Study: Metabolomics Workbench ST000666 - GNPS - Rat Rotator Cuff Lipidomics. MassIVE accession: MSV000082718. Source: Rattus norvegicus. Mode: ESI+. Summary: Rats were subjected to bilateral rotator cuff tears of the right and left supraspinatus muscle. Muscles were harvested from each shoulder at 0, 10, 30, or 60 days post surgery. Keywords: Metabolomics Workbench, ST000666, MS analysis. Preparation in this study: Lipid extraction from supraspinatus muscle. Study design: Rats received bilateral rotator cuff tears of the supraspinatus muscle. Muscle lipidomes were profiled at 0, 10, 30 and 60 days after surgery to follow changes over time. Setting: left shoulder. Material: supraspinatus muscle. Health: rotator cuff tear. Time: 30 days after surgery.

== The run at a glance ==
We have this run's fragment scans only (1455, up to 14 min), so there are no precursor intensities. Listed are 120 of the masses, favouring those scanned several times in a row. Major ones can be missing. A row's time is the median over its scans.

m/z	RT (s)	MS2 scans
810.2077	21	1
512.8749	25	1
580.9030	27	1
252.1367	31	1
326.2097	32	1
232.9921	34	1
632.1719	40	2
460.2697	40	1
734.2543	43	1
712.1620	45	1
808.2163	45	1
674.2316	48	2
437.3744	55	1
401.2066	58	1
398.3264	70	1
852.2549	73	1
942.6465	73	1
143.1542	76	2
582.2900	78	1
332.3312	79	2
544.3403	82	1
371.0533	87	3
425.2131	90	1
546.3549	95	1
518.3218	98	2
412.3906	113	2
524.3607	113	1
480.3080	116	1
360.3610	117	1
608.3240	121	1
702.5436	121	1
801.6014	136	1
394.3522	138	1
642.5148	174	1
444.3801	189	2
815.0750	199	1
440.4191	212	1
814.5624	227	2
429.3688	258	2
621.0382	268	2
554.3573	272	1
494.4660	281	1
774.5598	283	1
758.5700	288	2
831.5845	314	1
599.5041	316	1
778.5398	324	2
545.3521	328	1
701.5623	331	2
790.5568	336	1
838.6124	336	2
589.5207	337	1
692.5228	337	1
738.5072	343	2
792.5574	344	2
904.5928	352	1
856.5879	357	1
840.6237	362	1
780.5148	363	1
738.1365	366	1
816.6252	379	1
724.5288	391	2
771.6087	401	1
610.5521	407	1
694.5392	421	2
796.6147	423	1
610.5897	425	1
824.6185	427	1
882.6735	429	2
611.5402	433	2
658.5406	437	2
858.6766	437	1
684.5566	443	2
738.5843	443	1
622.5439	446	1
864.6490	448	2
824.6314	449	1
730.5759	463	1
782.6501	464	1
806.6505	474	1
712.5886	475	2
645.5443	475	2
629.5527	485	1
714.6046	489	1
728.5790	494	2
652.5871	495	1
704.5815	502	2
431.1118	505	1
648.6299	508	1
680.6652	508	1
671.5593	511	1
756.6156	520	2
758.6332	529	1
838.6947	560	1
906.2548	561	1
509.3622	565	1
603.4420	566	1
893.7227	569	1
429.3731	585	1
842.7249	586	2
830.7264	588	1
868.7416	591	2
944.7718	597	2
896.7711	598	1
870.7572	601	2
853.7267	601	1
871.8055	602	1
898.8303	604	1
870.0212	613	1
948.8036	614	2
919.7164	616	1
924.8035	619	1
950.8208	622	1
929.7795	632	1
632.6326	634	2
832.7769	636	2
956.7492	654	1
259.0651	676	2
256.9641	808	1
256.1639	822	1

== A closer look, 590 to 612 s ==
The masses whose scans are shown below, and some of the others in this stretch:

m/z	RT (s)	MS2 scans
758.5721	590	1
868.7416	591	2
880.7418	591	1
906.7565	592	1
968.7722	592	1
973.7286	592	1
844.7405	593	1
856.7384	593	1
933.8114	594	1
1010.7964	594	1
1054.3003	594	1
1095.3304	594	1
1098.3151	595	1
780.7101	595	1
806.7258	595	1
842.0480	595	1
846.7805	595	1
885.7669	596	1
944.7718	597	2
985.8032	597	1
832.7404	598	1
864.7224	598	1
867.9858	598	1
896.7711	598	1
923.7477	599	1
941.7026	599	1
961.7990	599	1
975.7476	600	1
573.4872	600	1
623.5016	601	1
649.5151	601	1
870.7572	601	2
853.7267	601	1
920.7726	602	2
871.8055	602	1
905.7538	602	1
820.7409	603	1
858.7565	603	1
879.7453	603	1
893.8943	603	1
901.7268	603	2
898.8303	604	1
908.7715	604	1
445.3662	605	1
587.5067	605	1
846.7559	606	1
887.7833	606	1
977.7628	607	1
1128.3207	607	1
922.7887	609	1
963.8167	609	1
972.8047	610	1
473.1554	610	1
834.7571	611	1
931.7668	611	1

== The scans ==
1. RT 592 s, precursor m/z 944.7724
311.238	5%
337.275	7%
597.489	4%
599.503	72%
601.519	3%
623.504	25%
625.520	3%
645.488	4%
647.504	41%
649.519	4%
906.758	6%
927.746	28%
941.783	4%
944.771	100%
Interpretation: [M+NH4]+ of TG 58:10, C61H98O6 (rule-based lipid annotation).
Assigned peaks: 944.771 precursor; 927.746 C61H99O6+ (NH3 lost); 906.758 C58H100NO6+ (C3H2 lost); 649.519 C43H69O4+; 647.504 C43H67O4+; 645.488 C43H65O4+; 625.520 C41H69O4+; 623.504 C41H67O4+; 601.519 C39H69O4+; 599.503 C39H67O4+; 597.489 C39H65O4+; 337.275 C21H37O3+; 311.238 C22H31O+

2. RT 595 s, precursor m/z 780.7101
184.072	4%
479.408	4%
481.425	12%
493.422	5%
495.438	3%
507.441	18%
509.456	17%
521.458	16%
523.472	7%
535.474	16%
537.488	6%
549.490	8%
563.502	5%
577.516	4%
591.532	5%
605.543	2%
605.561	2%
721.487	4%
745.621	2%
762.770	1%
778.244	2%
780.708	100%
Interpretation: triacylglycerol; TG 45:1; C48H90O6; [M+NH4]+.
Assigned peaks: 780.708 precursor; 591.532 C38H71O4+ (C10H23NO2 lost); 563.502 C36H67O4+; 549.490 C35H65O4+; 537.488 C34H65O4+; 535.474 C34H63O4+; 523.472 C33H63O4+; 521.458 C33H61O4+; 509.456 C32H61O4+; 507.441 C32H59O4+; 481.425 C30H57O4+; 479.408 C30H55O4+

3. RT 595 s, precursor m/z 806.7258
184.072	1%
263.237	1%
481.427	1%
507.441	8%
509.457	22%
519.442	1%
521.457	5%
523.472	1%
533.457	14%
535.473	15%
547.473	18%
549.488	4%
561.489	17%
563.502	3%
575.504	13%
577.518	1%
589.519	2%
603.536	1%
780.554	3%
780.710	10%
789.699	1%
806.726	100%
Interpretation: The ion is C50H96NO6+. Estimated probability 1.00.
Assigned peaks: 806.726 precursor; 789.699 C50H93O6+ (NH3 lost); 780.710 C48H94NO6+ (C2H2 lost); 603.536 C39H71O4+; 589.519 C38H69O4+; 577.518 C37H69O4+; 575.504 C37H67O4+; 563.502 C36H67O4+; 561.489 C36H65O4+; 549.488 C35H65O4+; 547.473 C35H63O4+; 535.473 C34H63O4+; 533.457 C34H61O4+; 523.472 C33H63O4+; 521.457 C33H61O4+; 519.442 C33H59O4+; 509.457 C32H61O4+; 507.441 C32H59O4+; 481.427 C30H57O4+; 263.237 C18H31O+

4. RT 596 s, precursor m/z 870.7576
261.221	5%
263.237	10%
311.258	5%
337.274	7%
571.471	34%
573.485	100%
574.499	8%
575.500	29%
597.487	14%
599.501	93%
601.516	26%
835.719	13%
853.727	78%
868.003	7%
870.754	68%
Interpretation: [M+NH4]+ of TG 52:5, C55H96O6 (rule-based lipid annotation). Only the total of carbons and double bonds is known.
Assigned peaks: 870.754 precursor; 853.727 C55H97O6+ (NH3 lost); 835.719 C55H95O5+ (H2O + NH3 lost); 597.487 C39H65O4+; 573.485 C37H65O4+; 571.471 C37H63O4+; 337.274 C21H37O3+; 311.258 C19H35O3+; 263.237 C18H31O+; 261.221 C18H29O+

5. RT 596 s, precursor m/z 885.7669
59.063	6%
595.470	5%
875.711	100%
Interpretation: Best ion formula, uncertain: C55H101N2O6+. This ion alone may not settle the call.

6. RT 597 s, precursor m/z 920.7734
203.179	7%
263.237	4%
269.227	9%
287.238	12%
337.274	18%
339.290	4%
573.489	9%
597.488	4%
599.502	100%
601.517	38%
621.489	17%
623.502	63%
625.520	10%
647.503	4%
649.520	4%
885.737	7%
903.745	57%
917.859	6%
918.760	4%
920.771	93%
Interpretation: triacylglycerol; TG 56:8; C59H98O6; [M+NH4]+. Only the total of carbons and double bonds is known.
Assigned peaks: 920.771 precursor; 903.745 C59H99O6+ (NH3 lost); 885.737 C59H97O5+ (H2O + NH3 lost); 649.520 C43H69O4+; 647.503 C43H67O4+; 625.520 C41H69O4+; 623.502 C41H67O4+; 621.489 C41H65O4+; 601.517 C39H69O4+; 599.502 C39H67O4+; 597.488 C39H65O4+; 573.489 C37H65O4+; 339.290 C21H39O3+; 337.274 C21H37O3+; 287.238 C20H31O+; 269.227 C20H29+; 263.237 C18H31O+; 203.179 C15H23+

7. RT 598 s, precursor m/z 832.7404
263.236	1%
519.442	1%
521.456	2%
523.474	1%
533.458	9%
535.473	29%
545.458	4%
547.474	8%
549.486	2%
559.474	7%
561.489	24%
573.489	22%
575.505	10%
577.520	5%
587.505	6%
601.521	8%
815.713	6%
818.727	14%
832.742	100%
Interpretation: The ion is C52H98NO6+. Estimated probability 1.00.
Assigned peaks: 832.742 precursor; 818.727 C51H96NO6+ (CH2 lost); 815.713 C52H95O6+ (NH3 lost); 601.521 C39H69O4+; 587.505 C38H67O4+; 577.520 C37H69O4+; 575.505 C37H67O4+; 573.489 C37H65O4+; 561.489 C36H65O4+; 559.474 C36H63O4+; 549.486 C35H65O4+; 547.474 C35H63O4+; 545.458 C35H61O4+; 535.473 C34H63O4+; 533.458 C34H61O4+; 523.474 C33H63O4+; 521.456 C33H61O4+; 519.442 C33H59O4+

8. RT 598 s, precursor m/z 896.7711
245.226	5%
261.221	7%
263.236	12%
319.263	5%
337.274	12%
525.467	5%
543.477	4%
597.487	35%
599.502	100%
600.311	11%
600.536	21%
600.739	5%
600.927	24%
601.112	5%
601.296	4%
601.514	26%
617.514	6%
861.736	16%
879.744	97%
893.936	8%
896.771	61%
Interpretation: The ion is C57H102NO6+. Estimated probability 1.00.
Assigned peaks: 896.771 precursor; 879.744 C57H99O6+ (NH3 lost); 861.736 C57H97O5+ (H2O + NH3 lost); 617.514 C39H69O5+; 600.536 C39H70NO3+; 599.502 C39H67O4+; 597.487 C39H65O4+; 543.477 C36H63O3+; 525.467 C36H61O2+; 337.274 C21H37O3+; 319.263 C21H35O2+; 263.236 C18H31O+; 261.221 C18H29O+; 245.226 C18H29+

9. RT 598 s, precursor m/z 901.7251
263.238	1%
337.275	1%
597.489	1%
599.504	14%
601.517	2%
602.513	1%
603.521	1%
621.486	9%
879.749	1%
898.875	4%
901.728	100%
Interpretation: Best ion formula, uncertain: C57H98NaO6+.
Assigned peaks: 901.728 precursor; 337.275 C21H37O3+; 263.238 C18H31O+

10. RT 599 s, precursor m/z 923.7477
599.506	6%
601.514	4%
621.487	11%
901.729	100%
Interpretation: Best ion formula, uncertain: C57H104KO6+. Much of the strong signal is not assigned to this ion.

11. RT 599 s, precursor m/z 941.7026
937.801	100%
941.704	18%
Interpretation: Appears at about the same time as scan 6, and together they fit one molecule, C59H98O6, as [M+NH4]+ there and [M+K]+ here. So this ion is probably C59H98KO6+.

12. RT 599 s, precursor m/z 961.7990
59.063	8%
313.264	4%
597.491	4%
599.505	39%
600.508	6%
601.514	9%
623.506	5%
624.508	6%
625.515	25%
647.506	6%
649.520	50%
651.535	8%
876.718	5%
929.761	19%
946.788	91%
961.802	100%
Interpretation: The ion is C61H105N2O6+. This ion alone may not settle the call. Estimated probability 0.95.
Assigned peaks: 961.802 precursor; 651.535 C43H71O4+; 649.520 C43H69O4+; 647.506 C43H67O4+; 625.515 C36H69N2O6+; 623.506 C41H67O4+; 601.514 C34H69N2O6+; 599.505 C39H67O4+; 313.264 C21H33N2+

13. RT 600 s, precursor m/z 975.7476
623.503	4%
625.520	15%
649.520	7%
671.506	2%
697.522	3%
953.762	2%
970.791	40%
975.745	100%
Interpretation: Best ion formula, uncertain: C63H100NaO6+.

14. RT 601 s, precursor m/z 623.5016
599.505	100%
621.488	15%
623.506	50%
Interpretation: Reads as inorganic or metal-containing ion. Estimated probability 0.80.

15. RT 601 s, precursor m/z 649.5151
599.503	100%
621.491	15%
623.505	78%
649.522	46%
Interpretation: Reads as inorganic or metal-containing ion. Estimated probability 0.80.

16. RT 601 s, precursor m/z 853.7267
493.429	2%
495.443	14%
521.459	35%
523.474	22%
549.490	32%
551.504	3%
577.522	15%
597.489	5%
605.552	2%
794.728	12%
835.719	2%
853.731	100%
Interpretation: Best ion formula, uncertain: C55H97O6+.
Assigned peaks: 853.731 precursor; 835.719 C55H95O5+ (H2O lost); 605.552 C39H73O4+; 597.489 C39H65O4+; 577.522 C37H69O4+; 551.504 C35H67O4+; 549.490 C35H65O4+; 523.474 C33H63O4+; 521.459 C33H61O4+; 495.443 C31H59O4+

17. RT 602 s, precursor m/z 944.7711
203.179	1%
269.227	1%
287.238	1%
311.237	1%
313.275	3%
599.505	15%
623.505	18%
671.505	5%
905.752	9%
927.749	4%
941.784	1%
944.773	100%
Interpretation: The ion is C61H102NO6+. Estimated probability 0.99. Class: Glycerolipids.
Assigned peaks: 944.773 precursor; 927.749 C61H99O6+ (NH3 lost); 905.752 C58H99NO6+•; 671.505 C45H67O4+; 623.505 C41H67O4+; 599.505 C39H67O4+; 313.275 C19H37O3+; 311.237 C22H31O+; 287.238 C20H31O+; 269.227 C20H29+; 203.179 C15H23+

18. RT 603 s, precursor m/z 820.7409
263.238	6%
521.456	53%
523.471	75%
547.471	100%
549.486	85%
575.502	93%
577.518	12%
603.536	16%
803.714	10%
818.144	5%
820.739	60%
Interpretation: [M+NH4]+ of TG 48:2, C51H94O6 (rule-based lipid annotation).
Assigned peaks: 820.739 precursor; 803.714 C51H95O6+ (NH3 lost); 603.536 C39H71O4+; 577.518 C37H69O4+; 575.502 C37H67O4+; 549.486 C35H65O4+; 547.471 C35H63O4+; 523.471 C33H63O4+; 521.456 C33H61O4+; 263.238 C18H31O+

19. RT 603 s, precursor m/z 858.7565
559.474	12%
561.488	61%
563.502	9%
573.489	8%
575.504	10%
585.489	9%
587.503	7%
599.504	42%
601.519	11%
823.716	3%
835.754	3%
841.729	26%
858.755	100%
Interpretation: [M+NH4]+ of TG 51:4, C54H96O6 (rule-based lipid annotation). Only the total of carbons and double bonds is known.
Assigned peaks: 858.755 precursor; 841.729 C54H97O6+ (NH3 lost); 823.716 C54H95O5+ (H2O + NH3 lost); 601.519 C39H69O4+; 599.504 C39H67O4+; 587.503 C38H67O4+; 585.489 C38H65O4+; 575.504 C37H67O4+; 573.489 C37H65O4+; 563.502 C36H67O4+; 561.488 C36H65O4+; 559.474 C36H63O4+

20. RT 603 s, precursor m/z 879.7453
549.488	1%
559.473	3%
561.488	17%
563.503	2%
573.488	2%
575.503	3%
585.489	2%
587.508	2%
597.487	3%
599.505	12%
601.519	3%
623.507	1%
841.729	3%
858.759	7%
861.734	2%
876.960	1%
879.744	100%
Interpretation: Best ion formula, uncertain: C57H99O6+.
Assigned peaks: 879.744 precursor; 861.734 C57H97O5+ (H2O lost); 841.729 C54H97O6+ (C3H2 lost); 623.507 C41H67O4+; 601.519 C39H69O4+; 599.505 C39H67O4+; 597.487 C39H65O4+; 585.489 C38H65O4+; 575.503 C37H67O4+; 573.488 C37H65O4+; 563.503 C36H67O4+; 561.488 C36H65O4+; 559.473 C36H63O4+; 549.488 C35H65O4+

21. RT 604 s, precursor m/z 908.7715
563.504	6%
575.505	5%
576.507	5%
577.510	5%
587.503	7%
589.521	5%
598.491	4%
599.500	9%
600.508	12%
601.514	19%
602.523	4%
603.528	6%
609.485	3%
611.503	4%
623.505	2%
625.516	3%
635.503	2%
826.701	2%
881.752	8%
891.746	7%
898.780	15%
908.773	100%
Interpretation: Best ion formula, uncertain: C58H102NO6+.

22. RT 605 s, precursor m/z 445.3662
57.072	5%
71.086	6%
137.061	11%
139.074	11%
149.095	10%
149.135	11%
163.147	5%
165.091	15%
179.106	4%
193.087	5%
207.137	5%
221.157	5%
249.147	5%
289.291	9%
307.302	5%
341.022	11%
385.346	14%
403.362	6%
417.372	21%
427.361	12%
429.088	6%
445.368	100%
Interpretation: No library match. Ranked ion formulas (unconfirmed): C29H49O3+ 0.16. Neutral losses: CO to 417.372, C2H4O2 to 385.346. Fragments with one fitting formula: 71.086 C5H11+.

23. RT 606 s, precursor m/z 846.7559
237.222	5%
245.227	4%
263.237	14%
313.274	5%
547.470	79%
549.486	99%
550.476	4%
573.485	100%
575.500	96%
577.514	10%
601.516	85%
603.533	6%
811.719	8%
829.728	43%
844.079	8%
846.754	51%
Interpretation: [M+NH4]+ of TG 50:3, C53H96O6 (rule-based lipid annotation). Only the total of carbons and double bonds is known.
Assigned peaks: 846.754 precursor; 829.728 C53H97O6+ (NH3 lost); 811.719 C53H95O5+ (H2O + NH3 lost); 603.533 C39H71O4+; 549.486 C35H65O4+; 313.274 C19H37O3+; 263.237 C18H31O+; 245.227 C18H29+; 237.222 C16H29O+

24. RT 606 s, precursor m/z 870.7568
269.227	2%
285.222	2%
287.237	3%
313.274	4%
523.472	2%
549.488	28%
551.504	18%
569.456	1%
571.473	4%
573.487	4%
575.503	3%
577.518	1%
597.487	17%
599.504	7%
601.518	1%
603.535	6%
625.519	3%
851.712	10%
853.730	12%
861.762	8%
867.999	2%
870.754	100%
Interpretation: [M+NH4]+ of TG 52:5, C55H96O6 (rule-based lipid annotation). Sum composition; the individual chains are not resolved.
Assigned peaks: 870.754 precursor; 853.730 C55H97O6+ (NH3 lost); 625.519 C41H69O4+; 603.535 C39H71O4+; 601.518 C39H69O4+; 599.504 C39H67O4+; 597.487 C39H65O4+; 577.518 C37H69O4+; 575.503 C37H67O4+; 573.487 C37H65O4+; 571.473 C37H63O4+; 569.456 C37H61O4+; 551.504 C35H67O4+; 549.488 C35H65O4+; 523.472 C33H63O4+; 313.274 C19H37O3+; 287.237 C20H31O+; 285.222 C20H29O+; 269.227 C20H29+

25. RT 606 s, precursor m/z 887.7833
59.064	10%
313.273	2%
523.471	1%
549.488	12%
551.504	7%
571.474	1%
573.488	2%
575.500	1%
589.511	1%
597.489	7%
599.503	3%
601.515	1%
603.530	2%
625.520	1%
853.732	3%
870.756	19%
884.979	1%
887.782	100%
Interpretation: Best ion formula, uncertain: C55H103N2O6+. Estimated probability 0.67.
Assigned peaks: 887.782 precursor; 870.756 C55H100NO6+ (NH3 lost); 603.530 C34H71N2O6+; 601.515 C34H69N2O6+; 575.500 C32H67N2O6+; 571.474 C37H63O4+; 551.504 C35H67O4+; 549.488 C35H65O4+; 523.471 C33H63O4+; 313.273 C19H37O3+

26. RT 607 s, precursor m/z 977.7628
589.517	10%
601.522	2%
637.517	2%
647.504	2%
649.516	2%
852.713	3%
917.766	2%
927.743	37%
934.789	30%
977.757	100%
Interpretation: Best ion formula, uncertain: C63H102NaO6+.
Assigned peaks: 977.757 precursor; 917.766 C60H101O6+ (C3HNa lost); 649.516 C41H70NaO4+; 601.522 C39H69O4+

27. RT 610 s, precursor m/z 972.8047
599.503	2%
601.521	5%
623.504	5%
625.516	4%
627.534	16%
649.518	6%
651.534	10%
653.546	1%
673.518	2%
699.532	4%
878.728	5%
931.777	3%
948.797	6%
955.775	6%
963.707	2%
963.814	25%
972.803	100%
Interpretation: Lipid: TG 60:10 (C63H102O6, [M+NH4]+).
Assigned peaks: 972.803 precursor; 955.775 C63H103O6+ (NH3 lost); 931.777 C61H103O6+ (C2H3N lost); 878.728 C56H96NO6+ (C7H10 lost); 699.532 C47H71O4+; 673.518 C45H69O4+; 651.534 C43H71O4+; 649.518 C43H69O4+; 627.534 C41H71O4+; 625.516 C41H69O4+; 623.504 C41H67O4+; 601.521 C39H69O4+; 599.503 C39H67O4+

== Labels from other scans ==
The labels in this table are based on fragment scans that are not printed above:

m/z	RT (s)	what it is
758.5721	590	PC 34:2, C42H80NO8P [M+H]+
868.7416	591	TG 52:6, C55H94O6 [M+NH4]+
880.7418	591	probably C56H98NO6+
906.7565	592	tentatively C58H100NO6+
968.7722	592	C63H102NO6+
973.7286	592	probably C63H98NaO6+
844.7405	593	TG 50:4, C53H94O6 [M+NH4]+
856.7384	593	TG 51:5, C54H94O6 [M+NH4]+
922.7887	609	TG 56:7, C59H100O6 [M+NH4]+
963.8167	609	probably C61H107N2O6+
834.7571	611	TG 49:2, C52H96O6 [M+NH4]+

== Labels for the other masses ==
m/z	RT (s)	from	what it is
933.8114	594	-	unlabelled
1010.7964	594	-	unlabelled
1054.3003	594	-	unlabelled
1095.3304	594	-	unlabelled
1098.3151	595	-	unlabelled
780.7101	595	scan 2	TG 45:1, C48H90O6 [M+NH4]+
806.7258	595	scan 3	C50H96NO6+
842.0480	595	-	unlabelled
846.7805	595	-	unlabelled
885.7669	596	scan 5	tentatively C55H101N2O6+
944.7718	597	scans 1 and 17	TG 58:10, C61H98O6 [M+NH4]+
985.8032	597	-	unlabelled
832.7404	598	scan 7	C52H98NO6+
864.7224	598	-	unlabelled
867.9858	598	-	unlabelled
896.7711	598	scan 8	C57H102NO6+
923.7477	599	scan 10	tentatively C57H104KO6+ (the spectrum may be mixed)
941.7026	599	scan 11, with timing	probably [M+K]+ of the molecule that gives 920.7726 (TG 56:8)
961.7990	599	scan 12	probably C61H105N2O6+
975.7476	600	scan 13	tentatively C63H100NaO6+
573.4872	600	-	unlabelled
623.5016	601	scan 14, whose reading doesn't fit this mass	unlabelled
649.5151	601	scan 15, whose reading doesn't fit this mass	unlabelled
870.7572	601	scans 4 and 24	TG 52:5, C55H96O6 [M+NH4]+
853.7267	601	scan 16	tentatively C55H97O6+
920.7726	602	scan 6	TG 56:8, C59H98O6 [M+NH4]+
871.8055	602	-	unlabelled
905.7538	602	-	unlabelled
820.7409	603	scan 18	TG 48:2, C51H94O6 [M+NH4]+
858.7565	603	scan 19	TG 51:4, C54H96O6 [M+NH4]+
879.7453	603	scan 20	tentatively C57H99O6+
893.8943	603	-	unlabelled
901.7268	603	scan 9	tentatively C57H98NaO6+
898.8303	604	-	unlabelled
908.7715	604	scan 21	tentatively C58H102NO6+
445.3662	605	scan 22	unlabelled
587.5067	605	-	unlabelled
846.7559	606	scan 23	TG 50:3, C53H96O6 [M+NH4]+
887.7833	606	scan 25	tentatively C55H103N2O6+
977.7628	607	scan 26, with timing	probably [M+Na]+ of the molecule that gives 972.8047 (TG 60:10)
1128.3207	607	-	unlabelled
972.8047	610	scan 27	TG 60:10, C63H102O6 [M+NH4]+
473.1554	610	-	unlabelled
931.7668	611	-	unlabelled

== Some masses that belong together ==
- At 602 s, 2 masses probably come from one molecule, TG 56:8 (C59H98O6): 920.7726 [M+NH4]+ and 941.7026 [M+K]+.
- At 610 s, 2 masses probably come from one molecule, TG 60:10 (C63H102O6): 972.8047 [M+NH4]+ and 977.7628 [M+Na]+.